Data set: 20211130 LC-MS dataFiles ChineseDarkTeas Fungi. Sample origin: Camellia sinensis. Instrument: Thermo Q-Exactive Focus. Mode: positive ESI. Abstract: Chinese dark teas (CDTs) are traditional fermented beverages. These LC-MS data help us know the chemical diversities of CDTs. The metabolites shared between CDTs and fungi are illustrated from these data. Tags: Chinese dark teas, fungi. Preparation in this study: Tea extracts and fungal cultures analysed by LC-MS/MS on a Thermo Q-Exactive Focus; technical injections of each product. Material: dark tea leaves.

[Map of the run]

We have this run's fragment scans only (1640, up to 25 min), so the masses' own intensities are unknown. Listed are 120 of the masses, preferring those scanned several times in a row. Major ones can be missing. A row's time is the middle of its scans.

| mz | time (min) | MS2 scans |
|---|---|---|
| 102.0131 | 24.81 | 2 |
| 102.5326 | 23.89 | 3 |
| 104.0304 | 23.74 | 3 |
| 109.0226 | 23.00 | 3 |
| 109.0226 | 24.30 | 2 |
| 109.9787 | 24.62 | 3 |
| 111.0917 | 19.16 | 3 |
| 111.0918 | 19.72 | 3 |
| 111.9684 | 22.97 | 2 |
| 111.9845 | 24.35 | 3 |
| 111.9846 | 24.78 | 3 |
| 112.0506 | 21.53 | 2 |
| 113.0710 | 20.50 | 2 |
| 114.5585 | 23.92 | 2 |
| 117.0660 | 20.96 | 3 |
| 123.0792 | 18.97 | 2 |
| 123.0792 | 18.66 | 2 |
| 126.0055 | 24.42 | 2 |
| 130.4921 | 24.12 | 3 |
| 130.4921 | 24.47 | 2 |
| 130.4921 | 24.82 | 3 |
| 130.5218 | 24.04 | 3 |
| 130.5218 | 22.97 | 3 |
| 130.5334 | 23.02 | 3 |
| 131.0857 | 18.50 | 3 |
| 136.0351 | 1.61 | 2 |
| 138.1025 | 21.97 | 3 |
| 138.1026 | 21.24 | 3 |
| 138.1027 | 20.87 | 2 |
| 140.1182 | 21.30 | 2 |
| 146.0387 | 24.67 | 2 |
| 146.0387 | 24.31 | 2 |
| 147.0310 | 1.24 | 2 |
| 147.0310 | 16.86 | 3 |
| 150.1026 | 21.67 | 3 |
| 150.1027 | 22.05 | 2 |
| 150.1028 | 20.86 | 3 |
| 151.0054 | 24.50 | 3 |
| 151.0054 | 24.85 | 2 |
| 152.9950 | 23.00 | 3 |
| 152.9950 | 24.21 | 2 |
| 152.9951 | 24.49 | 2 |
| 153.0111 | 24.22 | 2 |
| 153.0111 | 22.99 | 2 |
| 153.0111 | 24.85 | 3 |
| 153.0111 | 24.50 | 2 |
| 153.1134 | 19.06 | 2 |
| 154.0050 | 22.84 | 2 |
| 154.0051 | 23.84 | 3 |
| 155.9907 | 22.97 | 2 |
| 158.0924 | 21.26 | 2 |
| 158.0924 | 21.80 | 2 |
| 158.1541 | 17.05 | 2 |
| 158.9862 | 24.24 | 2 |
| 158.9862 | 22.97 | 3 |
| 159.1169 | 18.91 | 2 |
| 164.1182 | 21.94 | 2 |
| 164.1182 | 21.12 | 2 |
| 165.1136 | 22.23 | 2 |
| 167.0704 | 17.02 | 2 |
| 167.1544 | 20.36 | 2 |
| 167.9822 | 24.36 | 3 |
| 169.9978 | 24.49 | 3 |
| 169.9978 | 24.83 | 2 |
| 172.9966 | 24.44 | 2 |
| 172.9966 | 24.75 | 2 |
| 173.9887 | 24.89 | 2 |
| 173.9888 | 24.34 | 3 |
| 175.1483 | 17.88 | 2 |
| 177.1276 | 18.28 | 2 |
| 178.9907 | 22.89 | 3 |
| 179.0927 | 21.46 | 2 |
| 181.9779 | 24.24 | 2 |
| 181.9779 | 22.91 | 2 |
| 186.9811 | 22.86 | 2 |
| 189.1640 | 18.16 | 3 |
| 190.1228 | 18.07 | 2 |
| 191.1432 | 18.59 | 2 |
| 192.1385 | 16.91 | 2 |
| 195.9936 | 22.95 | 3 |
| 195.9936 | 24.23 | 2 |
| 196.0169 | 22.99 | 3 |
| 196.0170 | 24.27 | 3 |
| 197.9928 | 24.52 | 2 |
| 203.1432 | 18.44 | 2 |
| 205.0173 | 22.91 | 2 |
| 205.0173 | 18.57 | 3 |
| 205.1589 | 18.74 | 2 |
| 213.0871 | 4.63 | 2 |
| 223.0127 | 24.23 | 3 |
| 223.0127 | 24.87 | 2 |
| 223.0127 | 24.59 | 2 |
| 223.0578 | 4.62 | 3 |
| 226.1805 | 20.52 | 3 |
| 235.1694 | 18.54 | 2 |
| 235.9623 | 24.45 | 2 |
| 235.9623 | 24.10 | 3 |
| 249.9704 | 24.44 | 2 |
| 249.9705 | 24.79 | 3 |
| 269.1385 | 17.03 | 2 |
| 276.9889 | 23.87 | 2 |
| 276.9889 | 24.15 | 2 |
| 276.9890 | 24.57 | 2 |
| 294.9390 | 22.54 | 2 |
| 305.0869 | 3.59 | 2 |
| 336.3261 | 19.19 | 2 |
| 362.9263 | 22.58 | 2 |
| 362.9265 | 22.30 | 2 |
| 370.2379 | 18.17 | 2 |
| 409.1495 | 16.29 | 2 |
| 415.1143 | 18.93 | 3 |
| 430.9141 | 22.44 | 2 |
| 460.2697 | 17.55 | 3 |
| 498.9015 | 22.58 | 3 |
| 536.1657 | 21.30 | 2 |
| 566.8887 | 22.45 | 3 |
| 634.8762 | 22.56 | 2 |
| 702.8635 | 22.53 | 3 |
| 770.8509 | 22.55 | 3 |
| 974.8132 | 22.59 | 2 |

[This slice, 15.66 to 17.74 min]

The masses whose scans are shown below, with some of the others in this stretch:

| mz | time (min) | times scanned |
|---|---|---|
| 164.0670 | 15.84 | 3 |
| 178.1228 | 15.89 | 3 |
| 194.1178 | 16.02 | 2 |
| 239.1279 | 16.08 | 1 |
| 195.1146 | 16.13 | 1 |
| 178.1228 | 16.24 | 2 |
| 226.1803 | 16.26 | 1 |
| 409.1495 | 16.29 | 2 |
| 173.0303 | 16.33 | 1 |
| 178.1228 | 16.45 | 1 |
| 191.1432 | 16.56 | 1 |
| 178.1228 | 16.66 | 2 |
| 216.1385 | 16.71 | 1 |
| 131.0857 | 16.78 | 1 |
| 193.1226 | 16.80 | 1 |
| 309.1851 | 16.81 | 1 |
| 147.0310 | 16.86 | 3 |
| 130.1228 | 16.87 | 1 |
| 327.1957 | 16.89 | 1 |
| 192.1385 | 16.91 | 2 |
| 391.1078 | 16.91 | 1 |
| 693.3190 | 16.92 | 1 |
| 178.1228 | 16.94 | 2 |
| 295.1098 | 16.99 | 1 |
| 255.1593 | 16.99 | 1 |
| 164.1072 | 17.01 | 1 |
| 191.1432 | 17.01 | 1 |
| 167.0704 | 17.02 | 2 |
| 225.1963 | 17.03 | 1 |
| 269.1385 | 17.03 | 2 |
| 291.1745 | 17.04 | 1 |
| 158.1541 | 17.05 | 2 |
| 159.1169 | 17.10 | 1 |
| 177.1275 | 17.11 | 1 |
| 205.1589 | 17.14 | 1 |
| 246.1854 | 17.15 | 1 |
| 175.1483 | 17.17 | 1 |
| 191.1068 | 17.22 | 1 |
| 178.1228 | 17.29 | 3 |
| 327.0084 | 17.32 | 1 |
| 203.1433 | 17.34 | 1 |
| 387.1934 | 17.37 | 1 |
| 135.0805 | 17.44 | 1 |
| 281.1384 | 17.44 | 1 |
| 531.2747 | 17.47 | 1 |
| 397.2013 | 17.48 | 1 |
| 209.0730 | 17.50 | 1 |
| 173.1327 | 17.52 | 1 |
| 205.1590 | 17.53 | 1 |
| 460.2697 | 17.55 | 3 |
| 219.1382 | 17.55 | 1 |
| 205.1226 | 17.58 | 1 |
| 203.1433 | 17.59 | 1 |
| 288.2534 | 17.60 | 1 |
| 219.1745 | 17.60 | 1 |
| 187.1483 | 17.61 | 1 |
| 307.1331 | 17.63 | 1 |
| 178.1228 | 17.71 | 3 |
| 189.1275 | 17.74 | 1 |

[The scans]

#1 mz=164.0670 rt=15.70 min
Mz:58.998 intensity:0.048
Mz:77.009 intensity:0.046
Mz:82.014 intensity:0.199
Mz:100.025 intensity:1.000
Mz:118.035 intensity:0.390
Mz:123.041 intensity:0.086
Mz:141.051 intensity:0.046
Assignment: Probably not a sample metabolite as such: magnesium adduct ion, MgC6H10N3O+. Estimated probability 0.56.

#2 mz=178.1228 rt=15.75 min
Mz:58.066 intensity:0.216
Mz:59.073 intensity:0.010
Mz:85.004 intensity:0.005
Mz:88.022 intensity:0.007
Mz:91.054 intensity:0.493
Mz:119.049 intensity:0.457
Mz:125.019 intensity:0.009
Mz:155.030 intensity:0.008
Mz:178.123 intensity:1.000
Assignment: Ion formula C11H16NO+; adduct and structure open. Estimated probability 1.00. Class: Benzene and substituted derivatives.
Peak assignments:
58.066: C3H8N+
91.054: C7H7+ (loss of C4H9NO)
119.049: C8H7O+ (loss of C3H9N)
178.123: precursor
Structure candidates for C11H16NO [M]+, most likely first:
(3-formylphenyl)methyl-trimethylazanium, C[N+](C)(C)Cc1cccc(C=O)c1, p=34%
(2-formylphenyl)methyl-trimethylazanium, C[N+](C)(C)Cc1ccccc1C=O, p=27%
trimethyl(phenacyl)azanium, C[N+](C)(C)CC(=O)c1ccccc1, p=16%
(4-formylphenyl)methyl-trimethylazanium, C[N+](C)(C)Cc1ccc(C=O)cc1, p=4%
other, p=19%

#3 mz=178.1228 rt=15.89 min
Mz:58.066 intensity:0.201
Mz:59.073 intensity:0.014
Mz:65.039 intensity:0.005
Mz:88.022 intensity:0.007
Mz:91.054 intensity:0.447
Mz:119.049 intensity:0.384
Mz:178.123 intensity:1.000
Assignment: Ion formula C11H16NO+; adduct and structure open. Estimated probability 1.00. Class: Benzene and substituted derivatives.
Peak assignments:
58.066: C3H8N+
91.054: C7H7+ (loss of C4H9NO)
119.049: C8H7O+ (loss of C3H9N)
178.123: precursor
Structure candidates for C11H16NO [M]+, most likely first:
(3-formylphenyl)methyl-trimethylazanium, C[N+](C)(C)Cc1cccc(C=O)c1, p=34%
(2-formylphenyl)methyl-trimethylazanium, C[N+](C)(C)Cc1ccccc1C=O, p=27%
trimethyl(phenacyl)azanium, C[N+](C)(C)CC(=O)c1ccccc1, p=16%
(4-formylphenyl)methyl-trimethylazanium, C[N+](C)(C)Cc1ccc(C=O)cc1, p=4%
other, p=19%

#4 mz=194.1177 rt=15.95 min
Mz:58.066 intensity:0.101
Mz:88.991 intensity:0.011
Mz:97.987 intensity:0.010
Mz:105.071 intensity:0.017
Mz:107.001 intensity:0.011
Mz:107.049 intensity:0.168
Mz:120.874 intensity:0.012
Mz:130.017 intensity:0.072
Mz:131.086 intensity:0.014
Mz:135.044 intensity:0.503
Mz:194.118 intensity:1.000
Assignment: Ion C11H16NO2+, likely [M]+ of C11H16NO2; structure open. Estimated probability 0.86.
Peak assignments:
58.066: C3H8N+
107.049: C7H7O+ (loss of C4H9NO)
135.044: C8H7O2+ (loss of C3H9N)
194.118: precursor
Structure candidates for C11H16NO2 [M]+, most likely first:
(4-carboxyphenyl)methyl-trimethylazanium, C[N+](C)(C)Cc1ccc(C(=O)O)cc1, p=51%
(3-carboxyphenyl)methyl-trimethylazanium, C[N+](C)(C)Cc1cccc(C(=O)O)c1, p=6%
other, p=43%

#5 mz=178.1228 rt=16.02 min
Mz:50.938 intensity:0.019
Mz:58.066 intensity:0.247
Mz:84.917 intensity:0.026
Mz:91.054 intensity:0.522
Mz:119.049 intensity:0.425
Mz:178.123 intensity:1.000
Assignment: Ion C11H16NO+, likely [M+H]+ of C11H15NO; structure open. Estimated probability 0.95.
Peak assignments:
58.066: C3H8N+
91.054: C7H7+ (loss of C4H9NO)
119.049: C8H7O+ (loss of C3H9N)
178.123: precursor

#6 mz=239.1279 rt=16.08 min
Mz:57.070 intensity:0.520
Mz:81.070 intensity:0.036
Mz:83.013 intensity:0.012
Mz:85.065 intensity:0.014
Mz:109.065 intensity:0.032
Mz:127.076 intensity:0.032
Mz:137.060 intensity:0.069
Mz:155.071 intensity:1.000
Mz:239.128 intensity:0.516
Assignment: Tentatively CCC(C)C(=O)C(C)c1cc(=O)c(C)c(O)o1 (C13H18O4, [M+H]+). Estimated probability 0.64.
Peak assignments:
57.070: C4H9+
137.060: C8H9O2+
155.071: C8H11O3+ (loss of C5H8O)
239.128: precursor
Structure candidates for C13H18O4 [M+H]+, most likely first:
CCC(C)C(=O)C(C)c1cc(=O)c(C)c(O)o1, p=64%
CCC(C)C(=O)OC1C(=O)OC2C=CCCC21, p=10%
4-hydroxy-3,5-dimethyl-6-(3-methyl-2-oxopentyl)pyran-2-one, CCC(C)C(=O)Cc1oc(=O)c(C)c(O)c1C, p=4%
other, p=22%

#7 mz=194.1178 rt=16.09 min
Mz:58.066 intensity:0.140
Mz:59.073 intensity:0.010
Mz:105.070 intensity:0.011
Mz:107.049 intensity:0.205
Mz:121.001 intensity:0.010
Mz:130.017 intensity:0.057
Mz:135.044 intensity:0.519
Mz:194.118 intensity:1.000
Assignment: Ion C11H16NO2+, likely [M]+ of C11H16NO2; structure open. Estimated probability 0.87.
Peak assignments:
58.066: C3H8N+
107.049: C7H7O+ (loss of C4H9NO)
135.044: C8H7O2+ (loss of C3H9N)
194.118: precursor
Structure candidates for C11H16NO2 [M]+, most likely first:
(4-carboxyphenyl)methyl-trimethylazanium, C[N+](C)(C)Cc1ccc(C(=O)O)cc1, p=52%
(3-carboxyphenyl)methyl-trimethylazanium, C[N+](C)(C)Cc1cccc(C(=O)O)c1, p=6%
other, p=42%

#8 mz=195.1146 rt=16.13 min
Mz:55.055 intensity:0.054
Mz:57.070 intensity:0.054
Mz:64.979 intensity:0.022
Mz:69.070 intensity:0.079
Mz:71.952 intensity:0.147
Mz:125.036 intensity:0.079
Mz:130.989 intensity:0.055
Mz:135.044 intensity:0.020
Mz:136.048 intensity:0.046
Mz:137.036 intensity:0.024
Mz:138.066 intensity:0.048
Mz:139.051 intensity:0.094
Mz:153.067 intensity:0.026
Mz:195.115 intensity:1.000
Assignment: Ion formula probably C8H20O3P+. This spectrum alone may not be enough to confirm it. Estimated probability 0.83.
Peak assignments:
55.055: C4H7+
57.070: C4H9+
69.070: C5H9+
125.036: C3H10O3P+ (loss of C5H10)
137.036: C4H10O3P+ (loss of C4H10)
139.051: C4H12O3P+ (loss of C4H8)
153.067: C5H14O3P+ (loss of C3H6)
195.115: precursor
Structure candidates for C8H19O3P [M+H]+, most likely first:
Octylphosphonic acid, CCCCCCCCP(=O)(O)O, p=19%
other, p=81%

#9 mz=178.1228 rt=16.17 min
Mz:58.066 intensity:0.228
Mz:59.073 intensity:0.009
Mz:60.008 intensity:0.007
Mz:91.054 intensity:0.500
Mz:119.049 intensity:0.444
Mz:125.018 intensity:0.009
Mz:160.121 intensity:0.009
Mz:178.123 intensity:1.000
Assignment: Ion formula C11H16NO+; adduct and structure open. Estimated probability 1.00.
Peak assignments:
58.066: C3H8N+
91.054: C7H7+ (loss of C4H9NO)
119.049: C8H7O+ (loss of C3H9N)
178.123: precursor
Structure candidates for C11H16NO [M]+, most likely first:
(3-formylphenyl)methyl-trimethylazanium, C[N+](C)(C)Cc1cccc(C=O)c1, p=34%
(2-formylphenyl)methyl-trimethylazanium, C[N+](C)(C)Cc1ccccc1C=O, p=27%
trimethyl(phenacyl)azanium, C[N+](C)(C)CC(=O)c1ccccc1, p=16%
(4-formylphenyl)methyl-trimethylazanium, C[N+](C)(C)Cc1ccc(C=O)cc1, p=4%
other, p=19%

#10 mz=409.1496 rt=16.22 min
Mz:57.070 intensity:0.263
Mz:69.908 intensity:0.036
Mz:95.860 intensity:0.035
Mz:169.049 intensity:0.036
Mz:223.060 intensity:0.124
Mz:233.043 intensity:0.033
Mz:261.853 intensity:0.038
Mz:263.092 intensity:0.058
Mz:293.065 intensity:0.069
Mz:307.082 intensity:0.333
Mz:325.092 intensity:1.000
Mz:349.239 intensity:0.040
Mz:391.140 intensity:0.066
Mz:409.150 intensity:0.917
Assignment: Ion C20H25O9+, likely [M+H]+ of C20H24O9; structure open. Estimated probability 0.70.
Peak assignments:
57.070: C4H9+
223.060: C11H11O5+
263.092: C14H15O5+
293.065: C14H13O7+
307.082: C15H15O7+
325.092: C15H17O8+ (loss of C5H8O)
391.140: C20H23O8+ (loss of H2O)
409.150: precursor

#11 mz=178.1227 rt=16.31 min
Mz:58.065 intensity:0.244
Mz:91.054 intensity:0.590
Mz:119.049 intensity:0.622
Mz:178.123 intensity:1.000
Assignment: Ion formula C11H16NO+; adduct and structure open. Estimated probability 1.00. Class: Benzene and substituted derivatives.
Peak assignments:
58.065: C3H8N+
91.054: C7H7+ (loss of C4H9NO)
119.049: C8H7O+ (loss of C3H9N)
178.123: precursor
Structure candidates for C11H16NO [M]+, most likely first:
(3-formylphenyl)methyl-trimethylazanium, C[N+](C)(C)Cc1cccc(C=O)c1, p=34%
(2-formylphenyl)methyl-trimethylazanium, C[N+](C)(C)Cc1ccccc1C=O, p=27%
trimethyl(phenacyl)azanium, C[N+](C)(C)CC(=O)c1ccccc1, p=16%
(4-formylphenyl)methyl-trimethylazanium, C[N+](C)(C)Cc1ccc(C=O)cc1, p=4%
other, p=19%

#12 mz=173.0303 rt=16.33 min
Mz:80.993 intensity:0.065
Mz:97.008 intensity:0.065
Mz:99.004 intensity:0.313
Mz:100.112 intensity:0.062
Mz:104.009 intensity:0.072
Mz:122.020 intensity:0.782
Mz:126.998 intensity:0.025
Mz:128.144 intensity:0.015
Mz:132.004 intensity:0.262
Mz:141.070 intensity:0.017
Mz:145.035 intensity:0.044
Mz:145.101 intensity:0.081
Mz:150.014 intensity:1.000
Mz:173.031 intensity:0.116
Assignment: Formula: undetermined. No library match.

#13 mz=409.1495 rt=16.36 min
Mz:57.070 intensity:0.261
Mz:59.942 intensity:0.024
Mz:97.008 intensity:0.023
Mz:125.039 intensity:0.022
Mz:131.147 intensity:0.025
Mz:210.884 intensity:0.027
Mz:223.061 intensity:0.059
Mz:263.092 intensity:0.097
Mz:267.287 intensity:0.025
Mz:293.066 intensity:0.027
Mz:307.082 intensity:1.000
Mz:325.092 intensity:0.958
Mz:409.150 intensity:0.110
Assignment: Ion C20H25O9+, likely [M+H]+ of C20H24O9; structure open. Estimated probability 0.71.
Peak assignments:
57.070: C4H9+
223.061: C11H11O5+
263.092: C14H15O5+
307.082: C15H15O7+
325.092: C15H17O8+ (loss of C5H8O)
409.150: precursor

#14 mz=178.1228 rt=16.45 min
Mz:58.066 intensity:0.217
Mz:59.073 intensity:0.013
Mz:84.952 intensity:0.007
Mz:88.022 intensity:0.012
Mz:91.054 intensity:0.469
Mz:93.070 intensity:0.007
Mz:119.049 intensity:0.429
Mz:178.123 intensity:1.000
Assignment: Ion formula C11H16NO+; adduct and structure open. Estimated probability 1.00.
Peak assignments:
58.066: C3H8N+
91.054: C7H7+ (loss of C4H9NO)
119.049: C8H7O+ (loss of C3H9N)
178.123: precursor
Structure candidates for C11H16NO [M]+, most likely first:
(3-formylphenyl)methyl-trimethylazanium, C[N+](C)(C)Cc1cccc(C=O)c1, p=34%
(2-formylphenyl)methyl-trimethylazanium, C[N+](C)(C)Cc1ccccc1C=O, p=27%
trimethyl(phenacyl)azanium, C[N+](C)(C)CC(=O)c1ccccc1, p=16%
(4-formylphenyl)methyl-trimethylazanium, C[N+](C)(C)Cc1ccc(C=O)cc1, p=4%
other, p=19%

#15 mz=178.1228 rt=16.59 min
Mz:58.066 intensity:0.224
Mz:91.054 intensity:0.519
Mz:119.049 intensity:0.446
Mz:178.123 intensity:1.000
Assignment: Ion formula C11H16NO+; adduct and structure open. Estimated probability 1.00.
Peak assignments:
58.066: C3H8N+
91.054: C7H7+ (loss of C4H9NO)
119.049: C8H7O+ (loss of C3H9N)
178.123: precursor
Structure candidates for C11H16NO [M]+, most likely first:
(3-formylphenyl)methyl-trimethylazanium, C[N+](C)(C)Cc1cccc(C=O)c1, p=34%
(2-formylphenyl)methyl-trimethylazanium, C[N+](C)(C)Cc1ccccc1C=O, p=27%
trimethyl(phenacyl)azanium, C[N+](C)(C)CC(=O)c1ccccc1, p=16%
(4-formylphenyl)methyl-trimethylazanium, C[N+](C)(C)Cc1ccc(C=O)cc1, p=4%
other, p=19%

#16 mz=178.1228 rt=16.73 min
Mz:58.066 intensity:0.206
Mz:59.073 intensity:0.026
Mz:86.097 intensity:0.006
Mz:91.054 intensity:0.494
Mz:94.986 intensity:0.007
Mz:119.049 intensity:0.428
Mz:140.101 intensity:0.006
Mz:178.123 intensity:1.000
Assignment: Ion formula C11H16NO+; adduct and structure open. Estimated probability 1.00.
Peak assignments:
58.066: C3H8N+
91.054: C7H7+ (loss of C4H9NO)
119.049: C8H7O+ (loss of C3H9N)
178.123: precursor
Structure candidates for C11H16NO [M]+, most likely first:
(3-formylphenyl)methyl-trimethylazanium, C[N+](C)(C)Cc1cccc(C=O)c1, p=34%
(2-formylphenyl)methyl-trimethylazanium, C[N+](C)(C)Cc1ccccc1C=O, p=27%
trimethyl(phenacyl)azanium, C[N+](C)(C)CC(=O)c1ccccc1, p=16%
(4-formylphenyl)methyl-trimethylazanium, C[N+](C)(C)Cc1ccc(C=O)cc1, p=4%
other, p=19%

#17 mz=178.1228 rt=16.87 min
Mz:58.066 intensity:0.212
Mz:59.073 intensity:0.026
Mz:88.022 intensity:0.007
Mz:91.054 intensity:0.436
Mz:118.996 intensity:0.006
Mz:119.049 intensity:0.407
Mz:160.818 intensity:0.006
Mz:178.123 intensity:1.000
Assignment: Ion formula C11H16NO+; adduct and structure open. Estimated probability 1.00. Class: Benzene and substituted derivatives.
Peak assignments:
58.066: C3H8N+
91.054: C7H7+ (loss of C4H9NO)
119.049: C8H7O+ (loss of C3H9N)
178.123: precursor
Structure candidates for C11H16NO [M]+, most likely first:
(3-formylphenyl)methyl-trimethylazanium, C[N+](C)(C)Cc1cccc(C=O)c1, p=34%
(2-formylphenyl)methyl-trimethylazanium, C[N+](C)(C)Cc1ccccc1C=O, p=27%
trimethyl(phenacyl)azanium, C[N+](C)(C)CC(=O)c1ccccc1, p=16%
(4-formylphenyl)methyl-trimethylazanium, C[N+](C)(C)Cc1ccc(C=O)cc1, p=4%
other, p=19%

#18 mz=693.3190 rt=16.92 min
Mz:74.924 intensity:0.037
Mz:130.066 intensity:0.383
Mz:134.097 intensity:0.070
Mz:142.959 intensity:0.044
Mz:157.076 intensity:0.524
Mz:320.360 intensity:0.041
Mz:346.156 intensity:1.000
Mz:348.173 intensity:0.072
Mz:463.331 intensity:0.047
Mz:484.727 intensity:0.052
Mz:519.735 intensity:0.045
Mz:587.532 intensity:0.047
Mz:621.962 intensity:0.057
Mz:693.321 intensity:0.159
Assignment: Ion C42H41N6O4+, likely [M+H]+ of C42H40N6O4; structure open. Estimated probability 0.97. Class: Indoles and derivatives.
Peak assignments:
130.066: C9H8N+
134.097: C9H12N+
157.076: C10H9N2+
346.156: C21H20N3O2+
693.321: precursor
Structure candidates for C42H40N6O4 [M+H]+, most likely first:
Ditryptophenaline, CN1C(=O)C2CC3(C45CC6C(=O)N(C)C(Cc7ccccc7)C(=O)N6C4Nc4ccccc45)c4ccccc4NC3N2C(=O)C1Cc1ccccc1, p=10%
Cc1ccccc1CC1NC(=O)C2CC3(C45CC6C(=O)NC(Cc7ccccc7C)C(=O)N6C4Nc4ccccc45)c4ccccc4NC3N2C1=O, p=5%
Cc1ccc(CC2NC(=O)C3CC4(C56CC7C(=O)NC(Cc8ccc(C)cc8)C(=O)N7C5Nc5ccccc56)c5ccccc5NC4N3C2=O)cc1, p=3%
Cc1cccc(CC2NC(=O)C3CC4(C56CC7C(=O)NC(Cc8cccc(C)c8)C(=O)N7C5Nc5ccccc56)c5ccccc5NC4N3C2=O)c1 (in silico), p=3%
other, p=79%

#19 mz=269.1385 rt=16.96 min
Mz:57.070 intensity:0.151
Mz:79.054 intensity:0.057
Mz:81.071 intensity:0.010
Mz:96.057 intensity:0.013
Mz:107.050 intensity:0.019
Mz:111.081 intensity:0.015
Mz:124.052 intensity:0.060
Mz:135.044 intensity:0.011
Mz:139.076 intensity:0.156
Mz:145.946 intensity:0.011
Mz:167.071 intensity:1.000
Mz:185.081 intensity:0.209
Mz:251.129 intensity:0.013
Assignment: Ion formula C14H21O5+; adduct and structure open. Estimated probability 1.00.
Peak assignments:
57.070: C4H9+
79.054: C6H7+
139.076: C8H11O2+
167.071: C9H11O3+
185.081: C9H13O4+ (loss of C5H8O)

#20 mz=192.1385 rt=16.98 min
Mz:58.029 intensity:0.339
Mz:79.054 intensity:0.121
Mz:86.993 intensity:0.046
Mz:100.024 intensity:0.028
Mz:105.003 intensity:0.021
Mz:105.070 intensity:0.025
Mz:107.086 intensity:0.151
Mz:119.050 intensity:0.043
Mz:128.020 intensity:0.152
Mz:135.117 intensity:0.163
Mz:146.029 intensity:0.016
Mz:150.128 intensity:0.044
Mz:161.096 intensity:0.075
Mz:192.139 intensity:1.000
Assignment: Ion C12H18NO+, likely [M+H]+ of C12H17NO; structure open. Estimated probability 0.97.
Peak assignments:
58.029: C2H4NO+
79.054: C6H7+
105.070: C8H9+ (loss of C4H9NO)
107.086: C8H11+ (loss of C4H7NO)
119.050: C8H7O+ (loss of C4H11N)
135.117: C10H15+ (loss of C2H3NO)
150.128: C10H16N+ (loss of C2H2O)
161.096: C11H13O+ (loss of CH5N)
192.139: precursor
Structure candidates for C12H17NO [M+H]+, most likely first:
3,4-diethyl-N-methylbenzamide, CCc1ccc(C(=O)NC)cc1CC, p=8%
3,5-diethyl-N-methylbenzamide, CCc1cc(CC)cc(C(=O)NC)c1, p=6%
other, p=86%

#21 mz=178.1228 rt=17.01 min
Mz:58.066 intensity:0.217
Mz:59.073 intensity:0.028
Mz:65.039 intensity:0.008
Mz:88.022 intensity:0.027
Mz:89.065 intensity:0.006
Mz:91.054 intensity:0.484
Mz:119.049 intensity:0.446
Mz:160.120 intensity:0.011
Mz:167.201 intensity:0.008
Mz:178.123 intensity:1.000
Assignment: Ion formula C11H16NO+; adduct and structure open. Estimated probability 1.00.
Peak assignments:
58.066: C3H8N+
91.054: C7H7+ (loss of C4H9NO)
119.049: C8H7O+ (loss of C3H9N)
178.123: precursor
Structure candidates for C11H16NO [M]+, most likely first:
(3-formylphenyl)methyl-trimethylazanium, C[N+](C)(C)Cc1cccc(C=O)c1, p=34%
(2-formylphenyl)methyl-trimethylazanium, C[N+](C)(C)Cc1ccccc1C=O, p=27%
trimethyl(phenacyl)azanium, C[N+](C)(C)CC(=O)c1ccccc1, p=16%
(4-formylphenyl)methyl-trimethylazanium, C[N+](C)(C)Cc1ccc(C=O)cc1, p=4%
other, p=19%

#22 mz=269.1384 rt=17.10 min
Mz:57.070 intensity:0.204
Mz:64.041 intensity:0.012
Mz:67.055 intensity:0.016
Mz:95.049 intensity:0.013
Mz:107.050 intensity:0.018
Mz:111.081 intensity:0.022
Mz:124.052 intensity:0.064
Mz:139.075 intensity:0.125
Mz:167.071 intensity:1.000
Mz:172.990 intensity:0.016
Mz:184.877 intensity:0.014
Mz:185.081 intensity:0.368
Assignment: Ion formula C14H21O5+; adduct and structure open. Estimated probability 1.00.
Peak assignments:
57.070: C4H9+
139.075: C8H11O2+
167.071: C9H11O3+
185.081: C9H13O4+ (loss of C5H8O)

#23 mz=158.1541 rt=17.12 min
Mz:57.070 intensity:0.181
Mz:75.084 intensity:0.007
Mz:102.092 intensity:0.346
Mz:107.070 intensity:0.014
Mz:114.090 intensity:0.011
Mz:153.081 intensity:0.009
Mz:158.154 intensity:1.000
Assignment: Ion C9H20NO+, likely [M+H]+ of C9H19NO; structure open. Estimated probability 0.97.
Peak assignments:
57.070: C4H9+
102.092: C5H12NO+ (loss of C4H8)
158.154: precursor

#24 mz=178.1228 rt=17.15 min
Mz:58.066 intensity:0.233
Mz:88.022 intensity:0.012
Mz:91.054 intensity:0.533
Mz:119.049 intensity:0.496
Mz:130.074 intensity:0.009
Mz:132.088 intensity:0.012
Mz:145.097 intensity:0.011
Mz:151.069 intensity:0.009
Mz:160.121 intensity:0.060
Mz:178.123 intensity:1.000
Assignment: Ion formula C11H16NO+; adduct and structure open. Estimated probability 1.00.
Peak assignments:
58.066: C3H8N+
91.054: C7H7+ (loss of C4H9NO)
119.049: C8H7O+ (loss of C3H9N)
178.123: precursor
Structure candidates for C11H16NO [M]+, most likely first:
(3-formylphenyl)methyl-trimethylazanium, C[N+](C)(C)Cc1cccc(C=O)c1, p=34%
(2-formylphenyl)methyl-trimethylazanium, C[N+](C)(C)Cc1ccccc1C=O, p=27%
trimethyl(phenacyl)azanium, C[N+](C)(C)CC(=O)c1ccccc1, p=16%
(4-formylphenyl)methyl-trimethylazanium, C[N+](C)(C)Cc1ccc(C=O)cc1, p=4%
other, p=19%

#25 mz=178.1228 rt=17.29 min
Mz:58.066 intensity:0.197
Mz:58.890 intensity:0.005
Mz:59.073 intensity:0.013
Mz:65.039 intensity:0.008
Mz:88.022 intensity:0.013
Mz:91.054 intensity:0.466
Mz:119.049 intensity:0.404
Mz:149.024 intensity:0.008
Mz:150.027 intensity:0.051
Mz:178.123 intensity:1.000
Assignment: Ion formula C11H16NO+; adduct and structure open. Estimated probability 1.00.
Peak assignments:
58.066: C3H8N+
91.054: C7H7+ (loss of C4H9NO)
119.049: C8H7O+ (loss of C3H9N)
178.123: precursor
Structure candidates for C11H16NO [M]+, most likely first:
(3-formylphenyl)methyl-trimethylazanium, C[N+](C)(C)Cc1cccc(C=O)c1, p=34%
(2-formylphenyl)methyl-trimethylazanium, C[N+](C)(C)Cc1ccccc1C=O, p=27%
trimethyl(phenacyl)azanium, C[N+](C)(C)CC(=O)c1ccccc1, p=16%
(4-formylphenyl)methyl-trimethylazanium, C[N+](C)(C)Cc1ccc(C=O)cc1, p=4%
other, p=19%

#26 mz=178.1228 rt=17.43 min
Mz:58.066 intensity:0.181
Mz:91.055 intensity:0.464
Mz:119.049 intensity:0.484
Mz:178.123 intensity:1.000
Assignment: Ion formula C11H16NO+; adduct and structure open. Estimated probability 1.00.
Peak assignments:
58.066: C3H8N+
91.055: C7H7+ (loss of C4H9NO)
119.049: C8H7O+ (loss of C3H9N)
178.123: precursor
Structure candidates for C11H16NO [M]+, most likely first:
(3-formylphenyl)methyl-trimethylazanium, C[N+](C)(C)Cc1cccc(C=O)c1, p=34%
(2-formylphenyl)methyl-trimethylazanium, C[N+](C)(C)Cc1ccccc1C=O, p=27%
trimethyl(phenacyl)azanium, C[N+](C)(C)CC(=O)c1ccccc1, p=16%
(4-formylphenyl)methyl-trimethylazanium, C[N+](C)(C)Cc1ccc(C=O)cc1, p=4%
other, p=19%

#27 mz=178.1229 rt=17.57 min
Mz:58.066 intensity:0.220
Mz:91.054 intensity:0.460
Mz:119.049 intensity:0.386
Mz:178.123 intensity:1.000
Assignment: Ion formula C11H16NO+; adduct and structure open. Estimated probability 1.00.
Peak assignments:
58.066: C3H8N+
91.054: C7H7+ (loss of C4H9NO)
119.049: C8H7O+ (loss of C3H9N)
178.123: precursor
Structure candidates for C11H16NO [M]+, most likely first:
(3-formylphenyl)methyl-trimethylazanium, C[N+](C)(C)Cc1cccc(C=O)c1, p=34%
(2-formylphenyl)methyl-trimethylazanium, C[N+](C)(C)Cc1ccccc1C=O, p=27%
trimethyl(phenacyl)azanium, C[N+](C)(C)CC(=O)c1ccccc1, p=16%
(4-formylphenyl)methyl-trimethylazanium, C[N+](C)(C)Cc1ccc(C=O)cc1, p=4%
other, p=19%

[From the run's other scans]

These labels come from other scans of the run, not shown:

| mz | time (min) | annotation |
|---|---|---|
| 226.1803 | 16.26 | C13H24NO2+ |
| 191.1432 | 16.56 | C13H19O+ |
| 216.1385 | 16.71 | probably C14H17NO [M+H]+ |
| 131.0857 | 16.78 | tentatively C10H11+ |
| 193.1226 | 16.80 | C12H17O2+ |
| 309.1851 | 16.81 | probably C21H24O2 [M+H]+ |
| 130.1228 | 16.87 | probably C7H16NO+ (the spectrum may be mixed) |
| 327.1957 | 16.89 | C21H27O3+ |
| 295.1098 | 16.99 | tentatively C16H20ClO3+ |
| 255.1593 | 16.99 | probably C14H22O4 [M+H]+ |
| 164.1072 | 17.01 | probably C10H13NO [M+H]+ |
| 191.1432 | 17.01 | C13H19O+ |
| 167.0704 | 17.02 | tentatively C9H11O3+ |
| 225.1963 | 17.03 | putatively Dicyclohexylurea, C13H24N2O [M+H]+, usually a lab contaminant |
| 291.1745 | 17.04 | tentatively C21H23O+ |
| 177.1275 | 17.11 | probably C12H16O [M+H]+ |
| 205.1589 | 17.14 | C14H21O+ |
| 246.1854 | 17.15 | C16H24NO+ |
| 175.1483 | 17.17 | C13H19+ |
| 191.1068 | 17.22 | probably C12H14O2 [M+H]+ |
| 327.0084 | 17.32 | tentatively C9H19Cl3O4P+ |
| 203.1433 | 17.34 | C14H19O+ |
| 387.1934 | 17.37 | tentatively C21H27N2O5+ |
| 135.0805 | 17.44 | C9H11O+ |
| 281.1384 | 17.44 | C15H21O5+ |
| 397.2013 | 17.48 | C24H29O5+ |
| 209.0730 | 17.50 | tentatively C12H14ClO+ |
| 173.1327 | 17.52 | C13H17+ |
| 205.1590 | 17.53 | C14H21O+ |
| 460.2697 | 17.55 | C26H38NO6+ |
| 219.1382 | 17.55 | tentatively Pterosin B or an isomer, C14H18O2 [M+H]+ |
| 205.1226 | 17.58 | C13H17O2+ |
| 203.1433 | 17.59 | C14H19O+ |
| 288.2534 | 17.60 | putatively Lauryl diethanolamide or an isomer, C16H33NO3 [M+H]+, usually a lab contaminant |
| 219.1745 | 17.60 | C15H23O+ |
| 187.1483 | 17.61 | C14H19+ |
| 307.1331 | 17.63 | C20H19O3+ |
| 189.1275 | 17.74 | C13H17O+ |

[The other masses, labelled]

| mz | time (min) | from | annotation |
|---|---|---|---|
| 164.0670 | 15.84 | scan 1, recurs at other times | probably a magnesium adduct ion (perhaps background, or a peak's tail) |
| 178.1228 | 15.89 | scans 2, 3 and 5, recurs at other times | probably C11H15NO [M+H]+ (perhaps background, or a peak's tail) |
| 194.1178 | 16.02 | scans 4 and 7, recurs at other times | probably C11H16NO2 [M]+ (perhaps background, or a peak's tail) |
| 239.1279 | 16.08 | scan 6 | tentatively CCC(C)C(=O)C(C)c1cc(=O)c(C)c(O)o1, C13H18O4 [M+H]+ |
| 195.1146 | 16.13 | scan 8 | tentatively C8H20O3P+ |
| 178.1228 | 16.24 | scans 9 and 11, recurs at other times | C11H16NO+ (perhaps background, or a peak's tail) |
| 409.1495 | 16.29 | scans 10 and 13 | probably C20H24O9 [M+H]+ |
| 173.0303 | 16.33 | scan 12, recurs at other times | unknown (perhaps background, or a peak's tail) |
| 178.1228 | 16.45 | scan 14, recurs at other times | C11H16NO+ (perhaps background, or a peak's tail) |
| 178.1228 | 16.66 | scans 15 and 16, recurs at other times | C11H16NO+ (perhaps background, or a peak's tail) |
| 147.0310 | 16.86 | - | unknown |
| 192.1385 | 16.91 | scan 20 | probably C12H17NO [M+H]+ |
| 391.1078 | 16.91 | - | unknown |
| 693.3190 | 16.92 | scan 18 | probably C42H40N6O4 [M+H]+ |
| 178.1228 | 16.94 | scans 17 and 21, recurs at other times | C11H16NO+ (perhaps background, or a peak's tail) |
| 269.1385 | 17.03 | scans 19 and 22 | C14H21O5+ |
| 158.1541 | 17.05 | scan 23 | probably C9H19NO [M+H]+ |
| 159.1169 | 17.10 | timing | probably [M+H-H2O]+ of the molecule that gives 177.1275 (C12H16O) |
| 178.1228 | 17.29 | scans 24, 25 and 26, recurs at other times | C11H16NO+ (perhaps background, or a peak's tail) |
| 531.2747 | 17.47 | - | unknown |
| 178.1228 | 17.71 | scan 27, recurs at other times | C11H16NO+ (perhaps background, or a peak's tail) |

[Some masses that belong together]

- At 17.11 min, 2 masses probably come from one molecule, C12H16O: 177.1275 [M+H]+ and 159.1169 [M+H-H2O]+.